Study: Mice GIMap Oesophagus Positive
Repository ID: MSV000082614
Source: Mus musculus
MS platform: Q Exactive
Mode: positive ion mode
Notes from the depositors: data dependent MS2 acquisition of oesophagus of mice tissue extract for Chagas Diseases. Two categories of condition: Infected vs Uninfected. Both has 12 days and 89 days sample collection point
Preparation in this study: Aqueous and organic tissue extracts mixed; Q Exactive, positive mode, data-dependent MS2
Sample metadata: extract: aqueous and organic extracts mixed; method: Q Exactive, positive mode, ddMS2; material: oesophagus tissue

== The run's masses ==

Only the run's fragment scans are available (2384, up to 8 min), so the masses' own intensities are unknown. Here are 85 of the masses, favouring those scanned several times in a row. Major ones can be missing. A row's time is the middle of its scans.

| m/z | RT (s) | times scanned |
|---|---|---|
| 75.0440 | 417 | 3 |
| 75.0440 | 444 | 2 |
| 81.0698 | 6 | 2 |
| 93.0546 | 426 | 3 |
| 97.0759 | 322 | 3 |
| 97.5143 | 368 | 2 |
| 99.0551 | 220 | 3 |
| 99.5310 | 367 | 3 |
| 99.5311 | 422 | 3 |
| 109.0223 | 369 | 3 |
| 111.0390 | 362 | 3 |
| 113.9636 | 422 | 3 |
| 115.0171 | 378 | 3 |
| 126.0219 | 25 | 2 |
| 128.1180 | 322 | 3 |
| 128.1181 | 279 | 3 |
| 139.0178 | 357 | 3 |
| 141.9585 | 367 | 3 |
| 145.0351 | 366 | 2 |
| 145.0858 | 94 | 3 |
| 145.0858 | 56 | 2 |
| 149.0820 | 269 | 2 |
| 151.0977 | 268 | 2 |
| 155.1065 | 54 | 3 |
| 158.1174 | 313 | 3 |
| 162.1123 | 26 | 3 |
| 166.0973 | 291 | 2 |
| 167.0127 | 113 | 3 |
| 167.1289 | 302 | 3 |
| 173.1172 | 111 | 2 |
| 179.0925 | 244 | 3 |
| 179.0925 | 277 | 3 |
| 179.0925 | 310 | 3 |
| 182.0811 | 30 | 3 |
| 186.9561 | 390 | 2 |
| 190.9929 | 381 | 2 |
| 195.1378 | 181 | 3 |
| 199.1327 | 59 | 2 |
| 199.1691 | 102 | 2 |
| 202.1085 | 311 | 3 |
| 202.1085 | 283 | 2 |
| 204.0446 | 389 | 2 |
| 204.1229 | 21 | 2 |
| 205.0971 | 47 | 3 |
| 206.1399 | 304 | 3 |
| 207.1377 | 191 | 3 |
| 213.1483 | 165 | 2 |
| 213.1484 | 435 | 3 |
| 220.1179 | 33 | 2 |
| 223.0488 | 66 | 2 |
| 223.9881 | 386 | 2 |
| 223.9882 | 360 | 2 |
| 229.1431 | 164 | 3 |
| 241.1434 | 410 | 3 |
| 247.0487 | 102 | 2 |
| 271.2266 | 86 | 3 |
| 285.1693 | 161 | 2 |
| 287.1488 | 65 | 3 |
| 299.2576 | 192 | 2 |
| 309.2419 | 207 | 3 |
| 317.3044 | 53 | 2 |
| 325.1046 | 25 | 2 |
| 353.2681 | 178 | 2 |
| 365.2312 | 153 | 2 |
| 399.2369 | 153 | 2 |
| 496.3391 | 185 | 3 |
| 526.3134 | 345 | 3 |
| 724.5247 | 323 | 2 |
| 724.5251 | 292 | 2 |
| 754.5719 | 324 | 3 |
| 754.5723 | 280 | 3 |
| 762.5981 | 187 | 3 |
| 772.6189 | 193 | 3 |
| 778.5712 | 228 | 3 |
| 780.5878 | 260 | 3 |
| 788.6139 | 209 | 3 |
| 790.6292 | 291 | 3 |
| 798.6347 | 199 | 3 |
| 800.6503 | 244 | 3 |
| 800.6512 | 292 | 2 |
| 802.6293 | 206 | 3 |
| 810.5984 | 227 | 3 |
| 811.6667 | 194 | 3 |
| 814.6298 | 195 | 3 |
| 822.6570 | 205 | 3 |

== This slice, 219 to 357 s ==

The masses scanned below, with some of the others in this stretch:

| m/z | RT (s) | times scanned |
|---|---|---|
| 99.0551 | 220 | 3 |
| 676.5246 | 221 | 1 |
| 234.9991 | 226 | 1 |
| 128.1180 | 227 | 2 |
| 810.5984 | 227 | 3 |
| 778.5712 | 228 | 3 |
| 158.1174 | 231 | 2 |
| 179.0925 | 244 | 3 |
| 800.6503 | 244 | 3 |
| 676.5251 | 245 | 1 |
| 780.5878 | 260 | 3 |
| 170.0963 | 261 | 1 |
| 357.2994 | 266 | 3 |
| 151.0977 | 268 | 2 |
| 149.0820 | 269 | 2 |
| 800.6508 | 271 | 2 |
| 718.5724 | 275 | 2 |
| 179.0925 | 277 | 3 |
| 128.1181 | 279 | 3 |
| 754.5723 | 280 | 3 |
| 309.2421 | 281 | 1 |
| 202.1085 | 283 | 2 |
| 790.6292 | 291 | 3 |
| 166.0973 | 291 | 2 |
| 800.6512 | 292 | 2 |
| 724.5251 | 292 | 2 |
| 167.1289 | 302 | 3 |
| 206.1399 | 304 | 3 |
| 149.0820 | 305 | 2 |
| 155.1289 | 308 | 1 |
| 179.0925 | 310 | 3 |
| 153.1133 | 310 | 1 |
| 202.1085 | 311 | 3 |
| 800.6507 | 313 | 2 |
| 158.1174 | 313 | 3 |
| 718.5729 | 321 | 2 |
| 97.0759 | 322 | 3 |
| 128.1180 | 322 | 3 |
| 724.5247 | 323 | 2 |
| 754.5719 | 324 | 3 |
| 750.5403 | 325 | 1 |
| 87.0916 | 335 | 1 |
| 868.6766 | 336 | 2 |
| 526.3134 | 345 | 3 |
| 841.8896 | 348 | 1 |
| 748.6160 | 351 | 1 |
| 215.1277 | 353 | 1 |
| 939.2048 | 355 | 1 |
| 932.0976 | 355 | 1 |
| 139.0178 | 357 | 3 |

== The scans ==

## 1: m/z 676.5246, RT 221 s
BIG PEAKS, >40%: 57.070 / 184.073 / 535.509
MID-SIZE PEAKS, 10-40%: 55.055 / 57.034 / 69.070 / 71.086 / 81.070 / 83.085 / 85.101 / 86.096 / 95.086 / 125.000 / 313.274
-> Best ion formula, uncertain: C37H75NO7P+. Estimated probability 0.90.
Fragment ions: 55.055 C4H7+; 57.034 C3H5O+; 57.070 C4H9+; 69.070 C5H9+; 71.086 C5H11+; 81.070 C6H9+; 83.085 C6H11+; 85.101 C6H13+; 86.096 C5H12N+; 95.086 C7H11+; 125.000 C2H6O4P+; 184.073 C5H15NO4P+; 313.274 C19H37O3+; 535.509 C35H67O3+

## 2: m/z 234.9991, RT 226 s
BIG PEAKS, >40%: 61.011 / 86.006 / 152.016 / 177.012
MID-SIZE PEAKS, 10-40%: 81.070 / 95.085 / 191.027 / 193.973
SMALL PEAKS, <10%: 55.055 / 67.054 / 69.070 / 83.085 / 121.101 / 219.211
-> Ion C10H7N2OS2+, likely [M+H]+ of C10H6N2OS2; structure open.

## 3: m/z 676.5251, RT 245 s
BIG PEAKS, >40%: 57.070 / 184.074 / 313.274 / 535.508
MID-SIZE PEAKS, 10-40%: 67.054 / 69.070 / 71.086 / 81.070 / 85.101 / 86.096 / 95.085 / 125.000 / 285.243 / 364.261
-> Best ion formula, uncertain: C37H75NO7P+. Estimated probability 0.90. Likely class: Glycerophospholipids.
Fragment ions: 57.070 C4H9+; 67.054 C5H7+; 69.070 C5H9+; 71.086 C5H11+; 81.070 C6H9+; 85.101 C6H13+; 86.096 C5H12N+; 95.085 C7H11+; 125.000 C2H6O4P+; 184.074 C5H15NO4P+; 285.243 C17H33O3+; 313.274 C19H37O3+; 364.261 C18H39NO4P+; 535.508 C35H67O3+

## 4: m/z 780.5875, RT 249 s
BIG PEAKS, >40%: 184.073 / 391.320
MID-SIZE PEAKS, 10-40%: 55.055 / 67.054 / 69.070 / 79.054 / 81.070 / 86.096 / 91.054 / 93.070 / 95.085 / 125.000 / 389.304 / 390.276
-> Best ion formula, uncertain: C45H83NO7P+. Estimated probability 0.88.
Fragment ions: 55.055 C4H7+; 67.054 C5H7+; 69.070 C5H9+; 79.054 C6H7+; 81.070 C6H9+; 86.096 C5H12N+; 91.054 C7H7+; 93.070 C7H9+; 95.085 C7H11+; 125.000 C2H6O4P+; 184.073 C5H15NO4P+; 389.304 C25H41O3+; 390.276 C20H41NO4P+; 391.320 C25H43O3+

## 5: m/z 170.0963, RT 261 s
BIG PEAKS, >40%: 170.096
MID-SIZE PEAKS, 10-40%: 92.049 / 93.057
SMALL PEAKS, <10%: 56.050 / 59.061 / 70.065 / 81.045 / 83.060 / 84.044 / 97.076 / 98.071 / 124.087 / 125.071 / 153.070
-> Ion formula C12H12N+; adduct and structure open. This scan alone may not settle the call. Estimated probability 0.98.
Fragment ions: 56.050 C3H6N+; 70.065 C4H8N+; 92.049 C6H6N+; 93.057 C6H7N+•; 153.070 C12H9+; 170.096 precursor

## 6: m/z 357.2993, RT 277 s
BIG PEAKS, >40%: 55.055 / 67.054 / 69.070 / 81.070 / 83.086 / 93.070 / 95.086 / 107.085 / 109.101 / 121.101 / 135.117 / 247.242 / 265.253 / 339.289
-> Probably MG 18:1, C21H40O4, as [M+H]+. Estimated probability 0.88.
Fragment ions: 55.055 C4H7+; 67.054 C5H7+; 69.070 C5H9+; 81.070 C6H9+; 83.086 C6H11+; 93.070 C7H9+; 95.086 C7H11+; 107.085 C8H11+; 109.101 C8H13+; 135.117 C10H15+; 247.242 C18H31+; 265.253 C18H33O+; 339.289 C21H39O3+

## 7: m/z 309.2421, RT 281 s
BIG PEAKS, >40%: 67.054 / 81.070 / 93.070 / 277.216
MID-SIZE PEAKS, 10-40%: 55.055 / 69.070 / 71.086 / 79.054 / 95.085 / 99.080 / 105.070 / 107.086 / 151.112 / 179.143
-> Tentatively the lipid FA 18:3;O methyl ester (C19H32O3, [M+H]+). Estimated probability 0.63.
Fragment ions: 55.055 C4H7+; 67.054 C5H7+; 69.070 C5H9+; 71.086 C5H11+; 79.054 C6H7+; 81.070 C6H9+; 93.070 C7H9+; 95.085 C7H11+; 99.080 C6H11O+; 105.070 C8H9+; 107.086 C8H11+; 151.112 C10H15O+; 179.143 C12H19O+; 277.216 C18H29O2+

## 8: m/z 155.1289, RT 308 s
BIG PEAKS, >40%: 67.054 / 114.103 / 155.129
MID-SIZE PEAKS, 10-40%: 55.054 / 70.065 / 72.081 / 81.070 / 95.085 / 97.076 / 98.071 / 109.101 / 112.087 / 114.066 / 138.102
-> Ion formula C7H15N4+; adduct and structure open. Estimated probability 0.99.
Fragment ions: 55.054 C4H7+; 67.054 C5H7+; 70.065 C4H8N+; 72.081 C4H10N+; 97.076 C5H9N2+; 98.071 C4H8N3+; 112.087 C5H10N3+; 114.103 C5H12N3+; 138.102 C7H12N3+; 155.129 precursor

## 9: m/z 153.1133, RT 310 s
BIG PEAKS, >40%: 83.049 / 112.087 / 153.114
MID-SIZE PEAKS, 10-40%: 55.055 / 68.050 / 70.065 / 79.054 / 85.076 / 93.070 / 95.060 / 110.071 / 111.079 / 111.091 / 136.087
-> Ion formula C7H13N4+; adduct and structure open. Estimated probability 0.99.
Fragment ions: 55.055 C4H7+; 68.050 C4H6N+; 70.065 C4H8N+; 85.076 C4H9N2+; 95.060 C5H7N2+; 110.071 C5H8N3+; 111.091 C6H11N2+; 112.087 C5H10N3+; 136.087 C7H10N3+; 153.114 precursor

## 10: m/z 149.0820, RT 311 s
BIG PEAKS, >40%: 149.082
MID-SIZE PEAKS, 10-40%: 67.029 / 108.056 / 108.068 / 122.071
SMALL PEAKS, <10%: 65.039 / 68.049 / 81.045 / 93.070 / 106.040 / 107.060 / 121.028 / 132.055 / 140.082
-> Ion formula C7H9N4+; adduct and structure open. Estimated probability 1.00.
Fragment ions: 65.039 C5H5+; 67.029 C3H3N2+; 68.049 C4H6N+; 81.045 C4H5N2+; 106.040 C5H4N3+; 107.060 C6H7N2+; 108.056 C5H6N3+; 108.068 C6H8N2+•; 122.071 C6H8N3+; 132.055 C7H6N3+; 149.082 precursor

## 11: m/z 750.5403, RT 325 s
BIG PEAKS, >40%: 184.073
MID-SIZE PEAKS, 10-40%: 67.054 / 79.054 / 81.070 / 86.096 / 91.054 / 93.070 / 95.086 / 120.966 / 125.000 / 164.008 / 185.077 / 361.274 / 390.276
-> Best ion formula, uncertain: C41H78NNaO7P+. Estimated probability 0.88. Likely class: Glycerophospholipids. Another ion of the same compound would help confirm this.
Fragment ions: 67.054 C5H7+; 79.054 C6H7+; 81.070 C6H9+; 86.096 C5H12N+; 91.054 C7H7+; 93.070 C7H9+; 95.086 C7H11+; 164.008 C2H8NNaO4P+; 361.274 C23H37O3+

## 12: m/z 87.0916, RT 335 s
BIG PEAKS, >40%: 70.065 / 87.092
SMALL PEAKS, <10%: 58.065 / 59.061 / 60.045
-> Tentatively Piperazine, C1CNCCN1 (C4H10N2, [M+H]+). Estimated probability 0.70.
Fragment ions: 59.061 C2H7N2+; 70.065 C4H8N+; 87.092 precursor
Chance of each structure for C4H10N2 [M+H]+: Piperazine, C1CNCCN1: 70%; pyrrolidin-3-amine, NC1CCNC1: 4%; not listed: 26%

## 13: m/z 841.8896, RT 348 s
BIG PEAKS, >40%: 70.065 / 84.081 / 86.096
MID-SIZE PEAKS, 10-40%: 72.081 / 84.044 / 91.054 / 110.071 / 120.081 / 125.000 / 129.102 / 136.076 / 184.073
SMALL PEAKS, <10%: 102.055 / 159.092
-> By mass alone: 159.092 C10H11N2+, 136.076 C8H10NO+, 129.102 C6H13N2O+, 120.081 C8H10N+, 110.071 C5H8N3+, 102.055 C4H8NO2+, 91.054 C7H7+, 86.096 C5H12N+, 84.081 C5H10N+, 84.044 C4H6NO+, 72.081 C4H10N+, 70.065 C4H8N+.

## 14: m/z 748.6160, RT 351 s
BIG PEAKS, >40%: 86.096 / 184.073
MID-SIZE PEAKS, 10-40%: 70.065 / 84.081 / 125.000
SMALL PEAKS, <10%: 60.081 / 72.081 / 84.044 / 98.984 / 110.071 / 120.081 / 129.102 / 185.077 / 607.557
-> By mass alone: 129.102 C6H13N2O+, 120.081 C8H10N+, 110.071 C5H8N3+, 86.096 C5H12N+, 84.081 C5H10N+, 84.044 C4H6NO+, 72.081 C4H10N+, 70.065 C4H8N+, 60.081 C3H10N+.

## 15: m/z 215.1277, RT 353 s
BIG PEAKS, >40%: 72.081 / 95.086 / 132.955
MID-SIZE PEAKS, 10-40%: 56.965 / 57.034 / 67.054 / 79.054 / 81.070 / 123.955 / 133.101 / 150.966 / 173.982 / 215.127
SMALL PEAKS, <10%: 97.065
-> Best ion formula, uncertain: C11H19O4+. Estimated probability 0.80.
Fragment ions: 57.034 C3H5O+; 67.054 C5H7+; 79.054 C6H7+; 81.070 C6H9+; 95.086 C7H11+; 97.065 C6H9O+; 133.101 C10H13+; 215.127 precursor

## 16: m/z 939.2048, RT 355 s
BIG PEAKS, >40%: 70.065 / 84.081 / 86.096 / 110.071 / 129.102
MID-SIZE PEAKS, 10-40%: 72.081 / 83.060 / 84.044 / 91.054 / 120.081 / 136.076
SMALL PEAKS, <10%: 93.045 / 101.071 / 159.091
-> By mass alone: 159.091 C10H11N2+, 136.076 C8H10NO+, 129.102 C6H13N2O+, 120.081 C8H10N+, 110.071 C5H8N3+, 101.071 C4H9N2O+, 93.045 C5H5N2+, 91.054 C7H7+, 86.096 C5H12N+, 84.081 C5H10N+, 84.044 C4H6NO+, 83.060 C4H7N2+, 72.081 C4H10N+, 70.065 C4H8N+.

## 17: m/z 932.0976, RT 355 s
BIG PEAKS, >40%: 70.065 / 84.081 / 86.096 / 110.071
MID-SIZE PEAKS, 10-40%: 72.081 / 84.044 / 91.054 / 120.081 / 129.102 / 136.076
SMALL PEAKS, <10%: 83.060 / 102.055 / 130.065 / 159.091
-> By mass alone: 159.091 C10H11N2+, 136.076 C8H10NO+, 130.065 C9H8N+, 129.102 C6H13N2O+, 120.081 C8H10N+, 110.071 C5H8N3+, 102.055 C4H8NO2+, 91.054 C7H7+, 86.096 C5H12N+, 84.081 C5H10N+, 84.044 C4H6NO+, 83.060 C4H7N2+, 72.081 C4H10N+, 70.065 C4H8N+.

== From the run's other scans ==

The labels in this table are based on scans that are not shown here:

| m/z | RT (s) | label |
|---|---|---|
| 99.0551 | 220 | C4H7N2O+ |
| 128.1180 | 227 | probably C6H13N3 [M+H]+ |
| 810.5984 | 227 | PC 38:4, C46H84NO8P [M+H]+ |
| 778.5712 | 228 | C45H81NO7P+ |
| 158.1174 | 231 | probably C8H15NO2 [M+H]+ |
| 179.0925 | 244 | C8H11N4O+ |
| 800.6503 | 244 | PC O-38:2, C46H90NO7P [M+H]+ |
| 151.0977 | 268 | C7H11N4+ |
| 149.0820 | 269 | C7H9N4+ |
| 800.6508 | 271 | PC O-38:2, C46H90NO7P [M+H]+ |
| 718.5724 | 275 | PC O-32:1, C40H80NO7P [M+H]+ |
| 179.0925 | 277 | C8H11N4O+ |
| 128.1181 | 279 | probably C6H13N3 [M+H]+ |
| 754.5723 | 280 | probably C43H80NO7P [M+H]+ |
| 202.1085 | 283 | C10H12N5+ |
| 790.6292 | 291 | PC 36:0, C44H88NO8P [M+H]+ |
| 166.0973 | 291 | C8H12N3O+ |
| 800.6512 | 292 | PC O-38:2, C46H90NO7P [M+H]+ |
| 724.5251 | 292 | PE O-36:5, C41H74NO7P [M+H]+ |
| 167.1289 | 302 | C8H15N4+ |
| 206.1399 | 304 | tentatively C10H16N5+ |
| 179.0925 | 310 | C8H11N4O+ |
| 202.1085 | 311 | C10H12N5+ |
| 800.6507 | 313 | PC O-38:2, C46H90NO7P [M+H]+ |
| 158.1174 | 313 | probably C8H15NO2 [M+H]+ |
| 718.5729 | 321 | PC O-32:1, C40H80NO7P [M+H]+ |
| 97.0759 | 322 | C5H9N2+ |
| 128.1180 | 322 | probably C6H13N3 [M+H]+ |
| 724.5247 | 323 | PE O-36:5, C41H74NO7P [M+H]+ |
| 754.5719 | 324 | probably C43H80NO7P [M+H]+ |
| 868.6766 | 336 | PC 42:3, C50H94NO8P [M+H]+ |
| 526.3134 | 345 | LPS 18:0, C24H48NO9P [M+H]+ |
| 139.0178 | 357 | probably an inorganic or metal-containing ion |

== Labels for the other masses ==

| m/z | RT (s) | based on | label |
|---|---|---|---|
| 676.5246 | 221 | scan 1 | tentatively C37H75NO7P+ |
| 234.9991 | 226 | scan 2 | probably C10H6N2OS2 [M+H]+ |
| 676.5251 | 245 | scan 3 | tentatively C37H75NO7P+ |
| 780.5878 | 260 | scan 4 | tentatively C45H83NO7P+ |
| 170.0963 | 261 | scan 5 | probably C12H12N+ |
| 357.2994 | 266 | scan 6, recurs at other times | likely MG 18:1, C21H40O4 [M+H]+ (perhaps background, or a peak's tail) |
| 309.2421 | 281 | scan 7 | tentatively FA 18:3;O methyl ester, C19H32O3 [M+H]+ |
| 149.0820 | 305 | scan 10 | C7H9N4+ |
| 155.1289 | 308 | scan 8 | C7H15N4+ |
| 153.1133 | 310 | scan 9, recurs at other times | C7H13N4+ (perhaps background, or a peak's tail) |
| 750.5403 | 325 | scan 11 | tentatively C41H78NNaO7P+ |
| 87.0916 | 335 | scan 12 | tentatively Piperazine, C4H10N2 [M+H]+ |
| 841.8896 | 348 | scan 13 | unknown |
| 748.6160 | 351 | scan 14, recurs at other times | unknown (perhaps background, or a peak's tail) |
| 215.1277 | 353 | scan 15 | tentatively C11H19O4+ |
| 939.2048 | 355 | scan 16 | unknown |
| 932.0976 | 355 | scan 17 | unknown |